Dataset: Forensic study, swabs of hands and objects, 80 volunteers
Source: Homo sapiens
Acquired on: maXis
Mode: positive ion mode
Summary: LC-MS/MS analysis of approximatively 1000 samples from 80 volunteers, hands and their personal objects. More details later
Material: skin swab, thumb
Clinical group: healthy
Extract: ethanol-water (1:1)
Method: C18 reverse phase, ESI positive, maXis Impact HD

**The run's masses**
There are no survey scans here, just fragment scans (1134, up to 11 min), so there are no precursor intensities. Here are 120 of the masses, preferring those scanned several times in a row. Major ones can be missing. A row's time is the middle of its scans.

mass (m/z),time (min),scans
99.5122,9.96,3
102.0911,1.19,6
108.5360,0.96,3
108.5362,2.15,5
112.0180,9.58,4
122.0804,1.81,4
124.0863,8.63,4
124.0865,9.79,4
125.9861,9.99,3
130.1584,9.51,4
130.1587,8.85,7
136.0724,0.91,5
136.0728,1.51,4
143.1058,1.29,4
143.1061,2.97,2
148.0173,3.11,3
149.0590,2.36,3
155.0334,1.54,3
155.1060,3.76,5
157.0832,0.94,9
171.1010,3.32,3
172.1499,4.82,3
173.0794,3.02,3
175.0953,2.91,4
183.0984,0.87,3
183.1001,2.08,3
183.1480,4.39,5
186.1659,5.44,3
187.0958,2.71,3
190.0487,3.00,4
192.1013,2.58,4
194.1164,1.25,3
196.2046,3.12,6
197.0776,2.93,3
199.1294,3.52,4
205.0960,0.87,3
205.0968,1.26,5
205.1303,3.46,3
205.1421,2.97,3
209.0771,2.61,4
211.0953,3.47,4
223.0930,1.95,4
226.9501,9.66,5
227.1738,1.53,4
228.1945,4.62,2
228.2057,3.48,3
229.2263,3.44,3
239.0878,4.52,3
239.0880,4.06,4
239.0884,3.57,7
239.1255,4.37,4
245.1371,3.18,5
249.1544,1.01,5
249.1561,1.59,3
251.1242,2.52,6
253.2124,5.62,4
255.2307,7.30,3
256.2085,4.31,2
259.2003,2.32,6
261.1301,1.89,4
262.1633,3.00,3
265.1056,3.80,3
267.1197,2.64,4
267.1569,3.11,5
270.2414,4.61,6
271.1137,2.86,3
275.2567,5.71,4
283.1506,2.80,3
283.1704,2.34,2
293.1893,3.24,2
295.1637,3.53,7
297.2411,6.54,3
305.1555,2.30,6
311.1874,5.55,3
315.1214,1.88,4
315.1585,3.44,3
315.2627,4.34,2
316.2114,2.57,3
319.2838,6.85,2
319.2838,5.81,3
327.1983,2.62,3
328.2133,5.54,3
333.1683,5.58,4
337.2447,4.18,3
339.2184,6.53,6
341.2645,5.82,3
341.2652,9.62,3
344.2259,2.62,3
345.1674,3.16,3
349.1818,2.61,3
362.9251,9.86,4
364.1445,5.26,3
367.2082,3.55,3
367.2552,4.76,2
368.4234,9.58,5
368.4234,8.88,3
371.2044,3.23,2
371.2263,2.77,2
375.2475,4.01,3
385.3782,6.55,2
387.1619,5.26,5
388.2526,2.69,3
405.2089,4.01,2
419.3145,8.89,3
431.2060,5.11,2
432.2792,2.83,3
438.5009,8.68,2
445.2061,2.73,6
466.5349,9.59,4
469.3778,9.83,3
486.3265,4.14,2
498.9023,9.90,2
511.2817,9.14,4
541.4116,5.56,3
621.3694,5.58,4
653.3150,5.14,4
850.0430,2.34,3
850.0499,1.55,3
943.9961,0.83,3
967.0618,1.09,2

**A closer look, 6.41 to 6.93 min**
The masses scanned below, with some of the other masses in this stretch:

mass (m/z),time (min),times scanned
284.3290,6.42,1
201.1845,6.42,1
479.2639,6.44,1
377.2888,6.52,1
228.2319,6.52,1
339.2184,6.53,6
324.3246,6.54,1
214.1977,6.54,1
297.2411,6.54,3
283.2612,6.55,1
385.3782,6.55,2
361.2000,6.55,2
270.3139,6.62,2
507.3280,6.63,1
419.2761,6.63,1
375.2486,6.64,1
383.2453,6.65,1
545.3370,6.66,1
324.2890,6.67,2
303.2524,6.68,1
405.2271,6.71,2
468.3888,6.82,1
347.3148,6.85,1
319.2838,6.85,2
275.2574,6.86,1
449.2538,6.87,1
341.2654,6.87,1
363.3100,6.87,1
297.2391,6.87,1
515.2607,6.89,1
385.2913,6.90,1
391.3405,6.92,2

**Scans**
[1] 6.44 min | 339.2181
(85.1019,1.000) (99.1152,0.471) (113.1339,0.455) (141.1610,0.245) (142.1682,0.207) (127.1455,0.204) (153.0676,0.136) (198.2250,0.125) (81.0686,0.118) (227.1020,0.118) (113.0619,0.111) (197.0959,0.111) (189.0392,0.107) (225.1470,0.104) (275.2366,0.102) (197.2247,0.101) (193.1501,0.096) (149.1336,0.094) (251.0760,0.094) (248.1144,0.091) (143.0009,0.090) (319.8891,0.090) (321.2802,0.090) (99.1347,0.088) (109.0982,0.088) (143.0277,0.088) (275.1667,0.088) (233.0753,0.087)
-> Tentative composition C16H35O5S+.

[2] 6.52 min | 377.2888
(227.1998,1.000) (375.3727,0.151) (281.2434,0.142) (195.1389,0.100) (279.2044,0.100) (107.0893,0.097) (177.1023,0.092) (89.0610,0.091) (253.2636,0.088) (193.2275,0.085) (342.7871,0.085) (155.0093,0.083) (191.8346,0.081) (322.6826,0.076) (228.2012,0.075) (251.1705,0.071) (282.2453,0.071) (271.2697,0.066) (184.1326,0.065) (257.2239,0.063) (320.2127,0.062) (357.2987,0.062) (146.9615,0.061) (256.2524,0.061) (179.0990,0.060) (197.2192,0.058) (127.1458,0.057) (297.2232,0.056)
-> Ion C20H41O6+, likely [M+H]+ of C20H40O6; structure open.
Candidates for C20H40O6 [M+H]+, with the chance of each: 2-[2-[2-(2-hydroxyethoxy)ethoxy]ethoxy]ethyl dodecanoate, CCCCCCCCCCCC(=O)OCCOCCOCCOCCO: 38% | CCCCCCOC(=O)CCC(CC)(CC)OCCOCCOCCO: 4% | not listed: 58%
Peak assignments: 257.2239 C19H29+ | 227.1998 C14H27O2+

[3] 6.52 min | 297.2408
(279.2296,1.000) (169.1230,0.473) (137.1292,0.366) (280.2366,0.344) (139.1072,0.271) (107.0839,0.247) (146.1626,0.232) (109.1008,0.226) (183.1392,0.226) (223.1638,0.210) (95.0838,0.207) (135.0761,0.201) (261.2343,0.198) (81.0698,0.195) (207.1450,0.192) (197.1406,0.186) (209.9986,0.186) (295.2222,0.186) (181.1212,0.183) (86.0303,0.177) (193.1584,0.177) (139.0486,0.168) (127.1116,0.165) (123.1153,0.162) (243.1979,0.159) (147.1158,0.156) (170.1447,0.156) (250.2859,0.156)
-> Ion formula C18H33O3+; adduct and structure open. A better scan would help confirm this. Much of the strong signal is not assigned to this ion.

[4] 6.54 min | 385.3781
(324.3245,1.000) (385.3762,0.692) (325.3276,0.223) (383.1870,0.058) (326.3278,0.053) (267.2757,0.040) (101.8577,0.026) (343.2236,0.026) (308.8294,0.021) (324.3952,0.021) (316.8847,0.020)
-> Ion C23H49N2O2+, likely [M+H]+ of C23H48N2O2; structure open. A better scan would help confirm this.
Candidates for C23H48N2O2 [M+H]+, with the chance of each: N,N-dimethyl-3-(octadecanoylamino)propan-1-amine oxide, CCCCCCCCCCCCCCCCCC(=O)NCCC[N+](C)(C)[O-]: 17% | not listed: 83%
Peak assignments: 385.3762 C23H49N2O2+ (precursor) | 324.3245 C21H42NO+

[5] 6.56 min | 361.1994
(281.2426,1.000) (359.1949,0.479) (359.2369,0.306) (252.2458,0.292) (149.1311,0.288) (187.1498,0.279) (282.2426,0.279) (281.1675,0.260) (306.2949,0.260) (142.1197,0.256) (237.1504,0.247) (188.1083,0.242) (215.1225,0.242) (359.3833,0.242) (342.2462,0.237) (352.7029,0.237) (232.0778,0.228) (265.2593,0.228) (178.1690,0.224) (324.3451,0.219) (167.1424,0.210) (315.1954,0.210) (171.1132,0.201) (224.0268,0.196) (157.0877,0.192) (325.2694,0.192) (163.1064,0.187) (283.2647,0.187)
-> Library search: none. No confident formula. Precursor loses CH2O2 to 315.1954, SO3 to 281.2426. Small ions: 163.1064 C6H15N2O3+.

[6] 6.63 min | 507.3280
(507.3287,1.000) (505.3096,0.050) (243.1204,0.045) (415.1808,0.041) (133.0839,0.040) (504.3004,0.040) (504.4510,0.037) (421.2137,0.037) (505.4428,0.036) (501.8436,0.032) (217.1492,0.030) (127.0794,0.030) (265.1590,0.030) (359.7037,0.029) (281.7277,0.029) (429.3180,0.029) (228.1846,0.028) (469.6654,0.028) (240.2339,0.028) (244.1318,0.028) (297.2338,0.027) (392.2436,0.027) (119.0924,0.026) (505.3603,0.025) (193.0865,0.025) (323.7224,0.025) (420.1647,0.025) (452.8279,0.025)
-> Tentative composition C27H48NaO7+. This ion alone may not settle the call.

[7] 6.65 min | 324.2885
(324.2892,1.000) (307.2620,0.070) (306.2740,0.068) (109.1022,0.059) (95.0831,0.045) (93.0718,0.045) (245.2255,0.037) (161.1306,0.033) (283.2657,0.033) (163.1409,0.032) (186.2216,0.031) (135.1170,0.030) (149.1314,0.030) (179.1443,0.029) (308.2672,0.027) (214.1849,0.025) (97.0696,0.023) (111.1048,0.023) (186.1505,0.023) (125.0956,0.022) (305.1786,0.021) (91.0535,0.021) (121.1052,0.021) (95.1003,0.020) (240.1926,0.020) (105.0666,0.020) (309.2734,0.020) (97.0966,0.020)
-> Ion formula C20H38NO2+; adduct and structure open.

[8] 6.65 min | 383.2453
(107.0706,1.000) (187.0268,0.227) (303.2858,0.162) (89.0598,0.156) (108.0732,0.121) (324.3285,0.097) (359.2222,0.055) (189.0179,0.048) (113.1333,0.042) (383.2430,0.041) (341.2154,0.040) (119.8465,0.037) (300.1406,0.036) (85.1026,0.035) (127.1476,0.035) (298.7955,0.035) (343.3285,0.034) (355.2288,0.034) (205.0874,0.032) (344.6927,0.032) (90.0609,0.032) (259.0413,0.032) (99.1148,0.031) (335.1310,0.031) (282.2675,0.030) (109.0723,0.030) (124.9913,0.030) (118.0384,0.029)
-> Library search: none. No confident formula. Small ions: 107.0706 C4H11O3+, 89.0598 C4H9O2+.

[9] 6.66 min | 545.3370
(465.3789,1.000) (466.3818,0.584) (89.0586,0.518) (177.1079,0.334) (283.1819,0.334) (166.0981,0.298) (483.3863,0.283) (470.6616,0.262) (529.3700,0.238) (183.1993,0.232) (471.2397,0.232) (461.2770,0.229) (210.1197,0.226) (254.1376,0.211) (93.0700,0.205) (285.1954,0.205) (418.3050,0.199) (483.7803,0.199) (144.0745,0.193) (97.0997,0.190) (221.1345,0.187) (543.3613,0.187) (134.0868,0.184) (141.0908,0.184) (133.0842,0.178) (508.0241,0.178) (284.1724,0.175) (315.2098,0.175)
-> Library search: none. No confident formula. Precursor loses SO3 to 465.3789. Small ions: 93.0700 C7H9+, 89.0586 C4H9O2+.

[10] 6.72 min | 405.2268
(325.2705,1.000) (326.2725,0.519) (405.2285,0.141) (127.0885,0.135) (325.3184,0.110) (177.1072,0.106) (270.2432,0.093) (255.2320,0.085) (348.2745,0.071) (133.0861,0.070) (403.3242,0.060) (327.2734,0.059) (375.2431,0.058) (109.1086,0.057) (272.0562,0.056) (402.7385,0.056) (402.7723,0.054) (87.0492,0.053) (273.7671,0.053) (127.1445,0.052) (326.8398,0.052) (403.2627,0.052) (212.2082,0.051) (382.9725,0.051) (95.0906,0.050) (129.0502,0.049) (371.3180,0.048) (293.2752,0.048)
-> [M+Na]+ of C18H38O6S; a weak lead is 2-(2-tetradecoxyethoxy)ethyl hydrogen sulfate, CCCCCCCCCCCCCCOCCOCCOS(=O)(=O)O or something close to it. This ion alone may not settle the call.
Peak assignments: 405.2285 C18H38NaO6S+ (precursor) | 325.2705 C18H38NaO3+ | 255.2320 C16H31O2+ | 133.0861 C6H13O3+

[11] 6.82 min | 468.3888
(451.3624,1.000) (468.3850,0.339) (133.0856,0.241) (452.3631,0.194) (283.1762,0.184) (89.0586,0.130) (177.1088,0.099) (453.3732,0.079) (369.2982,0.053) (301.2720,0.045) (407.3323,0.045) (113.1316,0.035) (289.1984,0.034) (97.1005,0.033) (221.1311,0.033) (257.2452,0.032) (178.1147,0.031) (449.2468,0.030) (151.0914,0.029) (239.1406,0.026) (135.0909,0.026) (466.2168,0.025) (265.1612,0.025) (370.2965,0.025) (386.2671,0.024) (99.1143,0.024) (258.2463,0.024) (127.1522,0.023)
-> [M+NH4]+ of C24H50O7; a weak lead is Hexaethylene glycol monododecyl ether, CCCCCCCCCCCCOCCOCCOCCOCCOCCOCCO or something close to it. Class: Organooxygen compounds.
Peak assignments: 468.3850 C24H54NO7+ (precursor) | 451.3624 C24H51O7+ | 369.2982 C22H41O4+ | 283.1762 C12H27O7+

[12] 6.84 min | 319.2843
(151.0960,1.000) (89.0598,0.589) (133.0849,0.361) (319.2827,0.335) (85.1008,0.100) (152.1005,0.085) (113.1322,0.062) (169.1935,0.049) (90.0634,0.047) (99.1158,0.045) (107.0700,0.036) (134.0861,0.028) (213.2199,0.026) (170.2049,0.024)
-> Ion C18H39O4+, likely [M+H]+ of C18H38O4; structure open. Class: Organooxygen compounds.
Peak assignments: 319.2827 C18H39O4+ (precursor) | 169.1935 C12H25+ | 151.0960 C6H15O4+ | 113.1322 C8H17+ | 99.1158 C7H15+ | 85.1008 C6H13+

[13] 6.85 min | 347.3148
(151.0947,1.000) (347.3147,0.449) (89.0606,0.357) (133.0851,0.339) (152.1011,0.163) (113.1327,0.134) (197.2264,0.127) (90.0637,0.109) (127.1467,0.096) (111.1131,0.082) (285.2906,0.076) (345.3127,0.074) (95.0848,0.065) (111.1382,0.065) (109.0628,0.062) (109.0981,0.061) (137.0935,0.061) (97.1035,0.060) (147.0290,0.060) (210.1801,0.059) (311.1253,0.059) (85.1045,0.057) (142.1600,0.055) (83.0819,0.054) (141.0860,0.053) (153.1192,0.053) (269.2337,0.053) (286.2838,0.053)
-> Tentative composition C20H43O4+. A better scan would help confirm this.

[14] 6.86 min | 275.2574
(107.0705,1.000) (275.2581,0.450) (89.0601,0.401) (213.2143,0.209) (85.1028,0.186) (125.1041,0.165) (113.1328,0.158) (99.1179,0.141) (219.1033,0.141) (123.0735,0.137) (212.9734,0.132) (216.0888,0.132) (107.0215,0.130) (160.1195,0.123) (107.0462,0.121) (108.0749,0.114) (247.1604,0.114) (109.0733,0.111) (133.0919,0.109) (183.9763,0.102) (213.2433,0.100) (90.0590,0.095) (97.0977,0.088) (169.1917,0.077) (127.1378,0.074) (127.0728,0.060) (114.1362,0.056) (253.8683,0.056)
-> Ion C16H35O3+, likely [M+H]+ of C16H34O3; structure open.

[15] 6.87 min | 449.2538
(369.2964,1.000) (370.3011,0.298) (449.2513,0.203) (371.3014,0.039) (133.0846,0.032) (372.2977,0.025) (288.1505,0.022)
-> Likely 2-[2-(2-tetradecoxyethoxy)ethoxy]ethyl hydrogen sulfate, CCCCCCCCCCCCCCOCCOCCOCCOS(=O)(=O)O or a close isomer (C20H42O7S, [M+Na]+).
Peak assignments: 449.2513 C20H42NaO7S+ (precursor) | 369.2964 C20H42NaO4+

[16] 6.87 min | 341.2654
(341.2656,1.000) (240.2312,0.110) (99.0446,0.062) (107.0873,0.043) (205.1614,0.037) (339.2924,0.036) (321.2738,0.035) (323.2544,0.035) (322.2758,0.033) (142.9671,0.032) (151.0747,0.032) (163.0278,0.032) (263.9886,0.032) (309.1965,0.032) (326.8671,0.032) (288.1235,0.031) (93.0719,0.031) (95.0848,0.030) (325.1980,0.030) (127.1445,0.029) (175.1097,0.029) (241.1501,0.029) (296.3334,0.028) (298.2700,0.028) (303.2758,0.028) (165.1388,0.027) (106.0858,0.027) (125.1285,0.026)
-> Appears at about the same time as scan 12, and the two masses fit one molecule, C18H38O4, as [M+H]+ there and [M+Na]+ here. That would make the ion C18H38NaO4+.

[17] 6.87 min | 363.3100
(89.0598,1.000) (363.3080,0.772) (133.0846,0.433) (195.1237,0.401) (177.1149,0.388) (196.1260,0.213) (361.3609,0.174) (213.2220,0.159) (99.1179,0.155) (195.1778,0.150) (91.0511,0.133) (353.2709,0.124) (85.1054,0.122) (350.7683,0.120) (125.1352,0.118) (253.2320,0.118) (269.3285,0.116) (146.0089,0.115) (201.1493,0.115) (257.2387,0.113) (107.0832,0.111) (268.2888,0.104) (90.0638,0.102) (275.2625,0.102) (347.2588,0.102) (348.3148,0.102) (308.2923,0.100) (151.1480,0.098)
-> Likely 3,6,9,12-Tetraoxatetracosan-1-ol, CCCCCCCCCCCCOCCOCCOCCOCCO or a close isomer (C20H42O5, [M+H]+).

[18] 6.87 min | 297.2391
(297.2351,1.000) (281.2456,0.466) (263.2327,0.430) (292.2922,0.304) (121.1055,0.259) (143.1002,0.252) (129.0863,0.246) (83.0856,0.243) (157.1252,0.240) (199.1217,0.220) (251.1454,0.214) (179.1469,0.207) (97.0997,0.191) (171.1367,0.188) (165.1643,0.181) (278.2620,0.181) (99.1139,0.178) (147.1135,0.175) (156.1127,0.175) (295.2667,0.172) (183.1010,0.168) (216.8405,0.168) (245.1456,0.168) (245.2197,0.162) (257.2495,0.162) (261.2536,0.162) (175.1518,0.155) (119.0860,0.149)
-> Appears at about the same time as scan 14, and together they fit one molecule, C16H34O3, as [M+H]+ there and [M+Na]+ here. Going by this scan only: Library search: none. No confident formula. Small ions: 83.0856 C6H11+.

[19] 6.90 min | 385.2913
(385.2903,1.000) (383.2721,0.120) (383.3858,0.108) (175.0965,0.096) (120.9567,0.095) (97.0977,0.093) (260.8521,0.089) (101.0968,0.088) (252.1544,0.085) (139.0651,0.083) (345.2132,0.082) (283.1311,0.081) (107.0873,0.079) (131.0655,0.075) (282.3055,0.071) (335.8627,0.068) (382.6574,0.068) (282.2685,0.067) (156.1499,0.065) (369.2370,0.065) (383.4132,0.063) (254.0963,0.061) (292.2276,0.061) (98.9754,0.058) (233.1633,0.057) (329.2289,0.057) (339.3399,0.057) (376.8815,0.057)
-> Elutes with scan 17, and the two masses fit one molecule, C20H42O5, as [M+H]+ there and [M+Na]+ here. So this ion is probably C20H42NaO5+.

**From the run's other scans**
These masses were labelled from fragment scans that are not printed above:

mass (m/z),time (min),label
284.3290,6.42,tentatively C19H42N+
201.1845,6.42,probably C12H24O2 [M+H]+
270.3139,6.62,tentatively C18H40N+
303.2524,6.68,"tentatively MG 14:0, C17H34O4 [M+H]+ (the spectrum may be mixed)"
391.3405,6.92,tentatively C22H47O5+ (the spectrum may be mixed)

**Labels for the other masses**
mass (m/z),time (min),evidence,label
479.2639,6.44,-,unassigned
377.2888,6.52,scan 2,probably C20H40O6 [M+H]+
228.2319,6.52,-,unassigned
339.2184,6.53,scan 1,tentatively C16H35O5S+
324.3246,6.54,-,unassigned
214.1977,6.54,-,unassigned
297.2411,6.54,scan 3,probably C18H33O3+ (the spectrum may be mixed)
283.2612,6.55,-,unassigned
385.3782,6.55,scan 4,probably C23H48N2O2 [M+H]+
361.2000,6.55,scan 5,unassigned
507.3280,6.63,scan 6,tentatively C27H48NaO7+
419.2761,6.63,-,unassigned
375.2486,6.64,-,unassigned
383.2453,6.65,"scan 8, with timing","probably [M+H]+ of the molecule that gives 405.2271 (C18H38O6S), usually a lab contaminant"
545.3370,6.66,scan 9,unassigned
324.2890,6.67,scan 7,probably C20H38NO2+
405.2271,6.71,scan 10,"tentatively 2-(2-tetradecoxyethoxy)ethyl hydrogen sulfate or an isomer, C18H38O6S [M+Na]+, usually a lab contaminant"
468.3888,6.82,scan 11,"tentatively Hexaethylene glycol monododecyl ether or an isomer, C24H50O7 [M+NH4]+, usually a lab contaminant"
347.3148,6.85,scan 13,tentatively C20H43O4+
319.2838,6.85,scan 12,probably C18H38O4 [M+H]+
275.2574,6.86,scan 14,probably C16H34O3 [M+H]+
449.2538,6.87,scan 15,"likely 2-[2-(2-tetradecoxyethoxy)ethoxy]ethyl hydrogen sulfate or an isomer, C20H42O7S [M+Na]+, usually a lab contaminant"
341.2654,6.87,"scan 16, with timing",probably [M+Na]+ of the molecule that gives 319.2838 (C18H38O4)
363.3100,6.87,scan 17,"likely 3,6,9,12-Tetraoxatetracosan-1-ol or an isomer, C20H42O5 [M+H]+, usually a lab contaminant"
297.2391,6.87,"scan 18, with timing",probably [M+Na]+ of the molecule that gives 275.2574 (C16H34O3)
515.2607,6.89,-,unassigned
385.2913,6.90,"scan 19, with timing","probably [M+Na]+ of the molecule that gives 363.3100 (likely 3,6,9,12-Tetraoxatetracosan-1-ol or an isomer), usually a lab contaminant"

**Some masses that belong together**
- At 6.71 min, 2 masses probably come from one molecule, tentatively 2-(2-tetradecoxyethoxy)ethyl hydrogen sulfate or an isomer (C18H38O6S), usually a lab contaminant: 405.2271 [M+Na]+ and 383.2453 [M+H]+.
- At 6.85 min, 2 masses probably come from one molecule, C18H38O4: 319.2838 [M+H]+ and 341.2654 [M+Na]+.
- At 6.86 min, 2 masses probably come from one molecule, C16H34O3: 275.2574 [M+H]+ and 297.2391 [M+Na]+.
- At 6.87 min, 2 masses probably come from one molecule, likely 3,6,9,12-Tetraoxatetracosan-1-ol or an isomer (C20H42O5), usually a lab contaminant: 363.3100 [M+H]+ and 385.2913 [M+Na]+.